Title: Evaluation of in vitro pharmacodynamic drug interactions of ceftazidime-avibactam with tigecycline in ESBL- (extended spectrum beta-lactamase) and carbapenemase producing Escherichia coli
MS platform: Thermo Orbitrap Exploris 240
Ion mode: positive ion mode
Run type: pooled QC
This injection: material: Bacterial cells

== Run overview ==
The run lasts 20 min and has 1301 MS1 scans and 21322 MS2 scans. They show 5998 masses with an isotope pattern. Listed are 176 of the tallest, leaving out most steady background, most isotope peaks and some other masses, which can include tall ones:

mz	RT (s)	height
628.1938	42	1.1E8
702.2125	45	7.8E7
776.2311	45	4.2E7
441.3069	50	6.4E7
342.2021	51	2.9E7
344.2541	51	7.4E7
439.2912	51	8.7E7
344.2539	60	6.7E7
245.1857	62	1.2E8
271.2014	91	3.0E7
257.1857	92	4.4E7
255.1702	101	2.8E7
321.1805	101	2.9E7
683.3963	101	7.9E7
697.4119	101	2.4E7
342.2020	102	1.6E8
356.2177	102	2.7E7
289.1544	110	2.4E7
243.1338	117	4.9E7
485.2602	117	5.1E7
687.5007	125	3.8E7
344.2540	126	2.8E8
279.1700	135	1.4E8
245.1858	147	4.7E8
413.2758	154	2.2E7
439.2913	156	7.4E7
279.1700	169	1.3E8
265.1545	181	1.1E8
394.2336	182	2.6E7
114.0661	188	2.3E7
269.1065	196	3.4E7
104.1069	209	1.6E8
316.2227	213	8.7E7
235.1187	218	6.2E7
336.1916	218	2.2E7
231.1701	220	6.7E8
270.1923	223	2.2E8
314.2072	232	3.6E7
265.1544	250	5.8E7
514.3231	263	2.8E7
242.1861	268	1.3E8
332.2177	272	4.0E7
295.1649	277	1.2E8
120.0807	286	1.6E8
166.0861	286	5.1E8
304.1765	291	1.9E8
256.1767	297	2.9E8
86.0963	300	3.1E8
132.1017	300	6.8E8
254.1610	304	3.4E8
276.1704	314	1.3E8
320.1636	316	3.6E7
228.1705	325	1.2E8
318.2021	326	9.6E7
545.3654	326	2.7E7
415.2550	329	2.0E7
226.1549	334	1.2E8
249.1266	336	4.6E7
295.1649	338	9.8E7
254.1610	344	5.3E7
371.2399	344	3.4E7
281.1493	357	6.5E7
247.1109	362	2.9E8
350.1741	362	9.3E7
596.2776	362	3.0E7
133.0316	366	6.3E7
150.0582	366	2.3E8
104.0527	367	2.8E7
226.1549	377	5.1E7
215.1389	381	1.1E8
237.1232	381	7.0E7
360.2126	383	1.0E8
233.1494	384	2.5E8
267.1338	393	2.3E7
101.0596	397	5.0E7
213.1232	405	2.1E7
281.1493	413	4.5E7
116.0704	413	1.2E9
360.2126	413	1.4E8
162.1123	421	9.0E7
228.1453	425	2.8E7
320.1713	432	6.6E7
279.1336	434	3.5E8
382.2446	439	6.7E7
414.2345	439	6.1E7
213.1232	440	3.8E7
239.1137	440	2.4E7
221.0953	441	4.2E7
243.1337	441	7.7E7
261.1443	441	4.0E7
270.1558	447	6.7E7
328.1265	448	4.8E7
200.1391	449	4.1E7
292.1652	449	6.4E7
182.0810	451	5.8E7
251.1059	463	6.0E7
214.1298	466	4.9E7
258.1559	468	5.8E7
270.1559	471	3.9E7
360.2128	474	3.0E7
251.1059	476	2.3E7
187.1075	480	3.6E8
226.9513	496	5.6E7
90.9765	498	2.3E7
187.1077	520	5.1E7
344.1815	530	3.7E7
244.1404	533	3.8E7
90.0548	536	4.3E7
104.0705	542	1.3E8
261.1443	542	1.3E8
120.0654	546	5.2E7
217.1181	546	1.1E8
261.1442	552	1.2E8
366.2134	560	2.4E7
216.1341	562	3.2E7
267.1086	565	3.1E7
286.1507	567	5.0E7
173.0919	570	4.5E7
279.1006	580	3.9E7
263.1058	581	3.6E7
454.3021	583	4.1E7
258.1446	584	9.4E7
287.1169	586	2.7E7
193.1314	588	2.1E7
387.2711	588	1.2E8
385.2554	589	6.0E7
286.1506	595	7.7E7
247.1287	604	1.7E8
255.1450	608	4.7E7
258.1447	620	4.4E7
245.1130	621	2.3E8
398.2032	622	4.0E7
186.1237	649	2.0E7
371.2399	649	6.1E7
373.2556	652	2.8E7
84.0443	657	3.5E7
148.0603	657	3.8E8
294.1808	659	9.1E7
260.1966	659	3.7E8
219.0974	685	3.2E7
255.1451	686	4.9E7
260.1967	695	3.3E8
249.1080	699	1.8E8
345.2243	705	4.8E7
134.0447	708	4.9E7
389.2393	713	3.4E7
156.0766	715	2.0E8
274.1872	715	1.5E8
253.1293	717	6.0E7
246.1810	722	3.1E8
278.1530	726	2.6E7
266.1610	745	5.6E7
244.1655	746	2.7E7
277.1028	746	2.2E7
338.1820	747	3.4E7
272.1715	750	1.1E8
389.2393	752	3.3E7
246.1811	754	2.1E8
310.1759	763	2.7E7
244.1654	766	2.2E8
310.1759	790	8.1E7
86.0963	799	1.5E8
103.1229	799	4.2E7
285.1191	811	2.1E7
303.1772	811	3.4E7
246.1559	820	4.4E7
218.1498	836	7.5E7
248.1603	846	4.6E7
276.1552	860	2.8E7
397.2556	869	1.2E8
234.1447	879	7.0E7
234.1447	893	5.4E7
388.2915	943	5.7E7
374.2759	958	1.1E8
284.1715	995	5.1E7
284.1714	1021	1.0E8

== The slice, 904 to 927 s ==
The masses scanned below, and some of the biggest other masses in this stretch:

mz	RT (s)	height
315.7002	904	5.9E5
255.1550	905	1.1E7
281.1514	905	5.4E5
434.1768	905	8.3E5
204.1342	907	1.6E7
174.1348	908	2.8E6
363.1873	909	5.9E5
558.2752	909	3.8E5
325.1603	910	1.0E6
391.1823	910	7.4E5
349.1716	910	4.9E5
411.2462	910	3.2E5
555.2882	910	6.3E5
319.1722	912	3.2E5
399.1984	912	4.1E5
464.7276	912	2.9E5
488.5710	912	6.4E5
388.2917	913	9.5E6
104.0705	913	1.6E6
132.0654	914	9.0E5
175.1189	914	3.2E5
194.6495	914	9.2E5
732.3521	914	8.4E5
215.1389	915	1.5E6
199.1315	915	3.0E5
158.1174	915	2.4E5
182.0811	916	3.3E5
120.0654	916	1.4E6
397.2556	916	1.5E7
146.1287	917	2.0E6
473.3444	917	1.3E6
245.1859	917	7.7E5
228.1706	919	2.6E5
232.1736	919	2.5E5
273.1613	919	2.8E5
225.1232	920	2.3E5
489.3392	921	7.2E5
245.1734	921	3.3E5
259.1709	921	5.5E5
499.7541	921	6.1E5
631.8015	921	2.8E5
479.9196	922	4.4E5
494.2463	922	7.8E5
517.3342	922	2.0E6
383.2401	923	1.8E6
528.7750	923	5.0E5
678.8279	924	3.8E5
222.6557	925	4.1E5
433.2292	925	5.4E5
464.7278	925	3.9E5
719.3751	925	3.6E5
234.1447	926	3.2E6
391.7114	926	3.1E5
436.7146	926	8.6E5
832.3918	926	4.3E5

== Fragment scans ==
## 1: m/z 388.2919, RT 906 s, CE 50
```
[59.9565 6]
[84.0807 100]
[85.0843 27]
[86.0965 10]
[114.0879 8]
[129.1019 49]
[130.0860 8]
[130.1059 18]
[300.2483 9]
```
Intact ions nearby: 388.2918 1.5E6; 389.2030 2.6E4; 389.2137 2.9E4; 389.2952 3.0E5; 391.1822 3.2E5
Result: Ion C18H38N5O4+, likely [M+H]+ of C18H37N5O4; structure open. (p = 0.75).
Structure candidates for C18H37N5O4 [M+H]+, most likely first: Lys-Lys-Leu, CC(C)CC(NC(=O)C(CCCCN)NC(=O)C(N)CCCCN)C(=O)O (0.06); lysylleucyllysine, CC(C)CC(NC(=O)C(N)CCCCN)C(=O)NC(CCCCN)C(=O)O (0.04); lysylisoleucyllysine, CCC(C)C(NC(=O)C(N)CCCCN)C(=O)NC(CCCCN)C(=O)O (0.03); not listed (0.87)
Peak formulas, by exact mass: 84.0807 = C5H10N+; 86.0965 = C5H12N+; 129.1019 = C6H13N2O+; 130.0860 = C6H12NO2+

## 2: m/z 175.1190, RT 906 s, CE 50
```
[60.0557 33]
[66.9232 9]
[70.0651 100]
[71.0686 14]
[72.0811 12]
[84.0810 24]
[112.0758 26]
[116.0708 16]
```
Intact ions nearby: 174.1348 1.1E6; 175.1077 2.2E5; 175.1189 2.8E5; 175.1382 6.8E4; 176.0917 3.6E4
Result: Tentatively Arginine, NC(N)=NCCCC(N)C(=O)O (C6H14N4O2, [M+H]+). (p = 0.67) Likely class: Carboxylic acids and derivatives. This scan alone may not settle the call. The spectrum may be mixed.
Structure candidates for C6H14N4O2 [M+H]+, most likely first: Arginine, NC(N)=NCCCC(N)C(=O)O (0.67); not listed (0.33)
Peak formulas, by exact mass: 70.0651 = C4H8N+; 72.0811 = C4H10N+; 84.0810 = C5H10N+ loss of CH5N3O2; 116.0708 = C5H10NO2+ loss of CH5N3

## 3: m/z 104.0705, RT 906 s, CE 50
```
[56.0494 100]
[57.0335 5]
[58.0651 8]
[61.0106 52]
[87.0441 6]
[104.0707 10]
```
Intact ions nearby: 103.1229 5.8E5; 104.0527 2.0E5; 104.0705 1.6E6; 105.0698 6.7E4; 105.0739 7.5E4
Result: Ion C4H10NO2+, likely [M+H]+ of C4H9NO2; structure open. (p = 0.86).
Structure candidates for C4H9NO2 [M+H]+, most likely first: (3-aminooxetan-3-yl)methanol, NC1(CO)COC1 (0.11); not listed (0.89)
Peak formulas, by exact mass: 56.0494 = C3H6N+ loss of CH4O2; 57.0335 = C3H5O+ loss of CH5NO; 58.0651 = C3H8N+ loss of CH2O2; 87.0441 = C4H7O2+ loss of NH3; 104.0707 = C4H10NO2+ (precursor)

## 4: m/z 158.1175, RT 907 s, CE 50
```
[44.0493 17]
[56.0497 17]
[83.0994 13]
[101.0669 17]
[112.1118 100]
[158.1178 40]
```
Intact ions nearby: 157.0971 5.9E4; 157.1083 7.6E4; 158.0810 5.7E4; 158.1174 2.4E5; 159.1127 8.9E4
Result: Ion C8H16NO2+, likely [M+H]+ of C8H15NO2; structure open. (p = 0.83). Likely class: Carboxylic acids and derivatives.
Peak formulas, by exact mass: 44.0493 = C2H6N+; 56.0497 = C3H6N+; 112.1118 = C7H14N+ loss of CH2O2; 158.1178 = C8H16NO2+ (precursor)

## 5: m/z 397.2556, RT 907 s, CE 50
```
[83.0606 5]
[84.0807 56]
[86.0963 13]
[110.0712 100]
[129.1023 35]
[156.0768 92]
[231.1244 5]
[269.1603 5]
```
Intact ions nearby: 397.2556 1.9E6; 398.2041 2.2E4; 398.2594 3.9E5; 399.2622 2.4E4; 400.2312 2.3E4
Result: [M+H]+ of C18H32N6O4; a weak lead is CC(C)CC(NC(=O)C(Cc1cnc[nH]1)NC(=O)C(N)CCCCN)C(=O)O or something close to it. (p = 0.53). Likely class: Polypeptides.
Peak formulas, by exact mass: 83.0606 = C4H7N2+; 84.0807 = C5H10N+; 86.0963 = C5H12N+; 110.0712 = C5H8N3+; 129.1023 = C6H13N2O+; 156.0768 = C6H10N3O2+; 269.1603 = C12H21N4O3+

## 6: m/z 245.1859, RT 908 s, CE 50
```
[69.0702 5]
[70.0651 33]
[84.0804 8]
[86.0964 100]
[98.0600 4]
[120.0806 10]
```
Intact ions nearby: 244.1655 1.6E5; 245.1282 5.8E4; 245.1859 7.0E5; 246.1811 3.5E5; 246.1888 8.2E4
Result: [M+H]+ of C12H24N2O3; a weak lead is H-Leu-Ile-OH, CCC(C)C(NC(=O)C(N)CC(C)C)C(=O)O or something close to it. (p = 0.57). Likely class: Carboxylic acids and derivatives.
Peak formulas, by exact mass: 69.0702 = C5H9+; 70.0651 = C4H8N+; 84.0804 = C5H10N+; 86.0964 = C5H12N+; 98.0600 = C5H8NO+; 120.0806 = C8H10N+

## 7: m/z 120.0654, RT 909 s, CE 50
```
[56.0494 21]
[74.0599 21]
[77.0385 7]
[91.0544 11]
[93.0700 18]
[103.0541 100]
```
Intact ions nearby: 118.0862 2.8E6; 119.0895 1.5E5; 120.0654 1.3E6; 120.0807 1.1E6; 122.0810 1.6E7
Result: Ion formula C4H10NO3+; adduct and structure open.

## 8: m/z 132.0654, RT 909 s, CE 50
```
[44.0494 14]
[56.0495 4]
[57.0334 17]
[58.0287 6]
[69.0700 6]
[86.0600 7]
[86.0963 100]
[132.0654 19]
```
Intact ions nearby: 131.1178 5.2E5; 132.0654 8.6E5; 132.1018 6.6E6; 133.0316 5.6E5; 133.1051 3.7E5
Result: Ion formula C5H10NO3+; adduct and structure open. Much of the strong signal is not assigned to this ion. The spectrum may be mixed.

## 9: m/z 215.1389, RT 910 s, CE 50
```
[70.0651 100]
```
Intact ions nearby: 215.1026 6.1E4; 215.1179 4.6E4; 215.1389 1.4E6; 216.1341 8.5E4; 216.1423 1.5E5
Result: [M+H]+ of C10H18N2O3; probably H-Pro-Val-OH, CC(C)C(NC(=O)C1CCCN1)C(=O)O or a near isomer. (p = 0.77). Likely class: Carboxylic acids and derivatives.
Peak formulas, by exact mass: 70.0651 = C4H8N+

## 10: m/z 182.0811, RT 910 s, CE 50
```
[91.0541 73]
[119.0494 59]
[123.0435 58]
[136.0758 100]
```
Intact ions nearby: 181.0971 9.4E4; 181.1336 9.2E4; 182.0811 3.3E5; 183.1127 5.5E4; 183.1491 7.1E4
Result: [M+H]+ of C9H11NO3; a weak lead is Tyrosine, NC(Cc1ccc(O)cc1)C(=O)O or something close to it. (p = 0.53). Likely class: Carboxylic acids and derivatives.
Structure candidates for C9H11NO3 [M+H]+, most likely first: Tyrosine, NC(Cc1ccc(O)cc1)C(=O)O (0.43); 3-Hydroxyphenylalanine, NC(Cc1cccc(O)c1)C(=O)O (0.04); o-Tyrosine, NC(Cc1ccccc1O)C(=O)O (0.04); not listed (0.49)
Peak formulas, by exact mass: 91.0541 = C7H7+ loss of C2H5NO3; 119.0494 = C8H7O+ loss of CH5NO2; 123.0435 = C7H7O2+ loss of C2H5NO; 136.0758 = C8H10NO+ loss of CH2O2

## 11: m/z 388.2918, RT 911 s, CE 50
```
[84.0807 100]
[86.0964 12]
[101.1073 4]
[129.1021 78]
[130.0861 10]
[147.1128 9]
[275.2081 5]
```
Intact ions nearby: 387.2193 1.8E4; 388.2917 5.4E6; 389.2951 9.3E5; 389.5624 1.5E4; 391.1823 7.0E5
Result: Ion C18H38N5O4+, likely [M+H]+ of C18H37N5O4; structure open. (p = 0.99).
Structure candidates for C18H37N5O4 [M+H]+, most likely first: lysylleucyllysine, CC(C)CC(NC(=O)C(N)CCCCN)C(=O)NC(CCCCN)C(=O)O (0.13); leucyllysyllysine, CC(C)CC(N)C(=O)NC(CCCCN)C(=O)NC(CCCCN)C(=O)O (0.04); lysylisoleucyllysine, CCC(C)C(NC(=O)C(N)CCCCN)C(=O)NC(CCCCN)C(=O)O (0.04); not listed (0.79)
Peak formulas, by exact mass: 84.0807 = C5H10N+; 86.0964 = C5H12N+; 101.1073 = C5H13N2+; 129.1021 = C6H13N2O+; 130.0861 = C6H12NO2+; 147.1128 = C6H15N2O2+; 275.2081 = C12H27N4O3+

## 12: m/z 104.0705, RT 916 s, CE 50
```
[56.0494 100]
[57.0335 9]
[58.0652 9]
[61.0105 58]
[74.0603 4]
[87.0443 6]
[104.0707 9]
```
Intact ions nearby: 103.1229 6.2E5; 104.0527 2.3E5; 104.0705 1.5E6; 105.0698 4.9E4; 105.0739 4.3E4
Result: Ion C4H10NO2+, likely [M+H]+ of C4H9NO2; structure open. (p = 0.86).
Structure candidates for C4H9NO2 [M+H]+, most likely first: (3-aminooxetan-3-yl)methanol, NC1(CO)COC1 (0.11); not listed (0.89)
Peak formulas, by exact mass: 56.0494 = C3H6N+ loss of CH4O2; 57.0335 = C3H5O+ loss of CH5NO; 58.0652 = C3H8N+ loss of CH2O2; 74.0603 = C3H8NO+ loss of CH2O; 87.0443 = C4H7O2+ loss of NH3; 104.0707 = C4H10NO2+ (precursor)

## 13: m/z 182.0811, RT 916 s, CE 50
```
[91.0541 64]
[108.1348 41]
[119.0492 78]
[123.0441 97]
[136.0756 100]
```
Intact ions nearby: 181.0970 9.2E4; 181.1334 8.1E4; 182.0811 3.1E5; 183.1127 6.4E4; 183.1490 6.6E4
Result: [M+H]+ of C9H11NO3; a weak lead is Tyrosine, NC(Cc1ccc(O)cc1)C(=O)O or something close to it. (p = 0.53).
Structure candidates for C9H11NO3 [M+H]+, most likely first: Tyrosine, NC(Cc1ccc(O)cc1)C(=O)O (0.37); 3-Hydroxyphenylalanine, NC(Cc1cccc(O)c1)C(=O)O (0.07); o-Tyrosine, NC(Cc1ccccc1O)C(=O)O (0.03); not listed (0.53)
Peak formulas, by exact mass: 91.0541 = C7H7+ loss of C2H5NO3; 119.0492 = C8H7O+ loss of CH5NO2; 123.0441 = C7H7O2+ loss of C2H5NO; 136.0756 = C8H10NO+ loss of CH2O2

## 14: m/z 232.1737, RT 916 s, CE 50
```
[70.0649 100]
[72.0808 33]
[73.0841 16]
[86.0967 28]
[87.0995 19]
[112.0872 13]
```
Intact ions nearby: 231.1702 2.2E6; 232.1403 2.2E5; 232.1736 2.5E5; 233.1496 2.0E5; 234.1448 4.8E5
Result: Ion C11H23N2O3+, likely [M+H]+ of C11H22N2O3; structure open. (p = 0.88) Likely class: Carboxylic acids and derivatives. What was isolated is the M+1 isotope of that ion.

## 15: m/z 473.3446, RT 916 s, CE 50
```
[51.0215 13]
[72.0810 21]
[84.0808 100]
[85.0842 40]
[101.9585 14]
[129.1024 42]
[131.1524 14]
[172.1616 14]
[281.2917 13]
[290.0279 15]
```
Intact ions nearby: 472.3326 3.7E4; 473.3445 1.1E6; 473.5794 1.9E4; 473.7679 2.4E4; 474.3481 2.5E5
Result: Ion C22H45N6O5+, likely [M+H]+ of C22H44N6O5; structure open. (p = 0.93). Likely class: Polypeptides. This scan alone may not settle the call.
Structure candidates for C22H44N6O5 [M+H]+, most likely first: CC(C)C(NC(=O)C(N)CCCCN)C(=O)NC(C(=O)NC(CCCCN)C(=O)O)C(C)C (in silico) (0.19); not listed (0.81)
Peak formulas, by exact mass: 72.0810 = C4H10N+; 84.0808 = C5H10N+; 129.1024 = C6H13N2O+

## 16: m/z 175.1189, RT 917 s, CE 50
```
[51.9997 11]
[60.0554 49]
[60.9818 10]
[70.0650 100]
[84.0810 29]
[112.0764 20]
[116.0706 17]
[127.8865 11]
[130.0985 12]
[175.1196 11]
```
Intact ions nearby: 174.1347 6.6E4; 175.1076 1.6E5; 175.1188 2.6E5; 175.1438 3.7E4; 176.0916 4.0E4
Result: Likely Arginine, NC(N)=NCCCC(N)C(=O)O (C6H14N4O2, [M+H]+). (p = 0.78). Likely class: Carboxylic acids and derivatives.
Structure candidates for C6H14N4O2 [M+H]+, most likely first: Arginine, NC(N)=NCCCC(N)C(=O)O (0.78); not listed (0.22)
Peak formulas, by exact mass: 70.0650 = C4H8N+; 84.0810 = C5H10N+ loss of CH5N3O2; 116.0706 = C5H10NO2+ (*CCCC(N)C(=O)O); 175.1196 = C6H15N4O2+ (precursor)

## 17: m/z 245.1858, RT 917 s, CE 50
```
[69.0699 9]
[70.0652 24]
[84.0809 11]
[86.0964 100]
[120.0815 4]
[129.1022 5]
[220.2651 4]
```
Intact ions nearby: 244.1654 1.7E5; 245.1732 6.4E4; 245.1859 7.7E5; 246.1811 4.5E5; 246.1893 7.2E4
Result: [M+H]+ of C12H24N2O3; a weak lead is H-Leu-Ile-OH, CCC(C)C(NC(=O)C(N)CC(C)C)C(=O)O or something close to it. (p = 0.56). Likely class: Carboxylic acids and derivatives.
Peak formulas, by exact mass: 69.0699 = C5H9+; 70.0652 = C4H8N+; 84.0809 = C5H10N+; 86.0964 = C5H12N+; 120.0815 = C8H10N+; 129.1022 = C6H13N2O+

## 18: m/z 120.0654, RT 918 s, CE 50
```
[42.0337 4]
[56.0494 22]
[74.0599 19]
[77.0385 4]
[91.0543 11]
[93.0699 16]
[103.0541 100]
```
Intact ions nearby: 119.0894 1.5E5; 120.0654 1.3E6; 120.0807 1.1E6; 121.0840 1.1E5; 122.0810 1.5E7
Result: Ion formula C4H10NO3+; adduct and structure open.

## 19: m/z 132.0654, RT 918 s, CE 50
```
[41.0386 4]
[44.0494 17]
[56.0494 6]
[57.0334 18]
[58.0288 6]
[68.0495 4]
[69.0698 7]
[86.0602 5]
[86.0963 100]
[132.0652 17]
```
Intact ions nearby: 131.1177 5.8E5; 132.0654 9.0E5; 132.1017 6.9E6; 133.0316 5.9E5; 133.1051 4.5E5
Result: Ion formula C5H10NO3+; adduct and structure open. Much of the strong signal is not assigned to this ion. The spectrum may be mixed.

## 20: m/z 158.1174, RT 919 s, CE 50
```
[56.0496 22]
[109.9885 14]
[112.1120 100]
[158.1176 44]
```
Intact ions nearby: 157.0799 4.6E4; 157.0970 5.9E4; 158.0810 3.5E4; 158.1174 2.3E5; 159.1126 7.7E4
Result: Ion C8H16NO2+, likely [M+H]+ of C8H15NO2; structure open. (p = 0.74). Likely class: Carboxylic acids and derivatives.
Peak formulas, by exact mass: 56.0496 = C3H6N+; 112.1120 = C7H14N+ loss of CH2O2; 158.1176 = C8H16NO2+ (precursor)

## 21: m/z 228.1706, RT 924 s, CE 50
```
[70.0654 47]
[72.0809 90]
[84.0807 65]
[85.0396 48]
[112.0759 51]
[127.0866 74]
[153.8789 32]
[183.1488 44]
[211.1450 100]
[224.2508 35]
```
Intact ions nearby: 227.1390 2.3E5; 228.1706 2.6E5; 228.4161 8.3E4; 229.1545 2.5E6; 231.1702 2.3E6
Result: Ion formula C11H22N3O2+; adduct and structure open. (p = 0.97). Likely class: Carboxylic acids and derivatives.
Structure candidates for C11H21N3O2 [M+H]+, most likely first: 3-(4-aminobutyl)-6-propan-2-ylpiperazine-2,5-dione, CC(C)C1NC(=O)C(CCCCN)NC1=O (in silico) (0.10); not listed (0.90)
Peak formulas, by exact mass: 70.0654 = C4H8N+; 72.0809 = C4H10N+; 84.0807 = C5H10N+; 85.0396 = C3H5N2O+; 112.0759 = C6H10NO+; 127.0866 = C6H11N2O+; 183.1488 = C10H19N2O+ loss of CH3NO; 211.1450 = C11H19N2O2+ loss of NH3

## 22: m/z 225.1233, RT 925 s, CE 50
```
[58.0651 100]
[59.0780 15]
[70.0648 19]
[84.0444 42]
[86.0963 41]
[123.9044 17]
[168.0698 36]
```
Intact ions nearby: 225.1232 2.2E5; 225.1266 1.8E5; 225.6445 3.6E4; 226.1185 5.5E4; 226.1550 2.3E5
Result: Ion formula C11H17N2O3+; adduct and structure open. (p = 0.99).
Peak formulas, by exact mass: 58.0651 = C3H8N+; 70.0648 = C4H8N+; 84.0444 = C4H6NO+; 86.0963 = C5H12N+

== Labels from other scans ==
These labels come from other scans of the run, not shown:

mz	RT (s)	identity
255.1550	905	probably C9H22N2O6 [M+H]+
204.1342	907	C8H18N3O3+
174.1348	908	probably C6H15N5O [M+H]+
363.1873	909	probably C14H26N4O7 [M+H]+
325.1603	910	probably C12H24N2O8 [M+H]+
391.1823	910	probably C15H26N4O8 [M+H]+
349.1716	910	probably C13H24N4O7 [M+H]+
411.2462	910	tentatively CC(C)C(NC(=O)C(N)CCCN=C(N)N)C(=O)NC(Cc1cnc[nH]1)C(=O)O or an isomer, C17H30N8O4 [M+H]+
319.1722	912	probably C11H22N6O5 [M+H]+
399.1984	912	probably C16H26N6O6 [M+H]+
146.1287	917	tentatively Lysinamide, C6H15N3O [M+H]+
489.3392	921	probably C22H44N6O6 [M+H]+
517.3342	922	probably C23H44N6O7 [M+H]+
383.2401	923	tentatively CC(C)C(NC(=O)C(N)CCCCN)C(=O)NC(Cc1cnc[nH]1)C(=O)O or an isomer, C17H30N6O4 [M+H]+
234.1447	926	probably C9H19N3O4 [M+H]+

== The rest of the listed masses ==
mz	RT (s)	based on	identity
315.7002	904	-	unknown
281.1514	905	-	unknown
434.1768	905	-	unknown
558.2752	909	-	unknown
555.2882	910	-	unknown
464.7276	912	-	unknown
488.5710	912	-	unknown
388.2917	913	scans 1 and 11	probably C18H37N5O4 [M+H]+
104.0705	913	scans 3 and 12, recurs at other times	probably C4H9NO2 [M+H]+ (perhaps background, or a peak's tail)
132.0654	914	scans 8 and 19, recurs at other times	probably C5H10NO3+ (the spectrum may be mixed) (perhaps background, or a peak's tail)
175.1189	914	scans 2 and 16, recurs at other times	likely Arginine, C6H14N4O2 [M+H]+ (perhaps background, or a peak's tail)
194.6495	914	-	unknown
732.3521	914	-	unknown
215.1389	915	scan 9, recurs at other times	likely H-Pro-Val-OH or an isomer, C10H18N2O3 [M+H]+ (perhaps background, or a peak's tail)
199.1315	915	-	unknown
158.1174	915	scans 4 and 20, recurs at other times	probably C8H15NO2 [M+H]+ (perhaps background, or a peak's tail)
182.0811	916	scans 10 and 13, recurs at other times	tentatively Tyrosine or an isomer, C9H11NO3 [M+H]+ (perhaps background, or a peak's tail)
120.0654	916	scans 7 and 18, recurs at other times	probably C4H10NO3+ (perhaps background, or a peak's tail)
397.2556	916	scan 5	tentatively CC(C)CC(NC(=O)C(Cc1cnc[nH]1)NC(=O)C(N)CCCCN)C(=O)O or an isomer, C18H32N6O4 [M+H]+
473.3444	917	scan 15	probably C22H44N6O5 [M+H]+
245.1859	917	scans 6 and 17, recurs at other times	tentatively H-Leu-Ile-OH or an isomer, C12H24N2O3 [M+H]+ (perhaps background, or a peak's tail)
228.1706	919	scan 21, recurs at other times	C11H22N3O2+ (perhaps background, or a peak's tail)
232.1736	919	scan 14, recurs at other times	perhaps an isotope peak of C11H23N2O3+ (perhaps background, or a peak's tail)
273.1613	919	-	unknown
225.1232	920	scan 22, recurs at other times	C11H17N2O3+ (perhaps background, or a peak's tail)
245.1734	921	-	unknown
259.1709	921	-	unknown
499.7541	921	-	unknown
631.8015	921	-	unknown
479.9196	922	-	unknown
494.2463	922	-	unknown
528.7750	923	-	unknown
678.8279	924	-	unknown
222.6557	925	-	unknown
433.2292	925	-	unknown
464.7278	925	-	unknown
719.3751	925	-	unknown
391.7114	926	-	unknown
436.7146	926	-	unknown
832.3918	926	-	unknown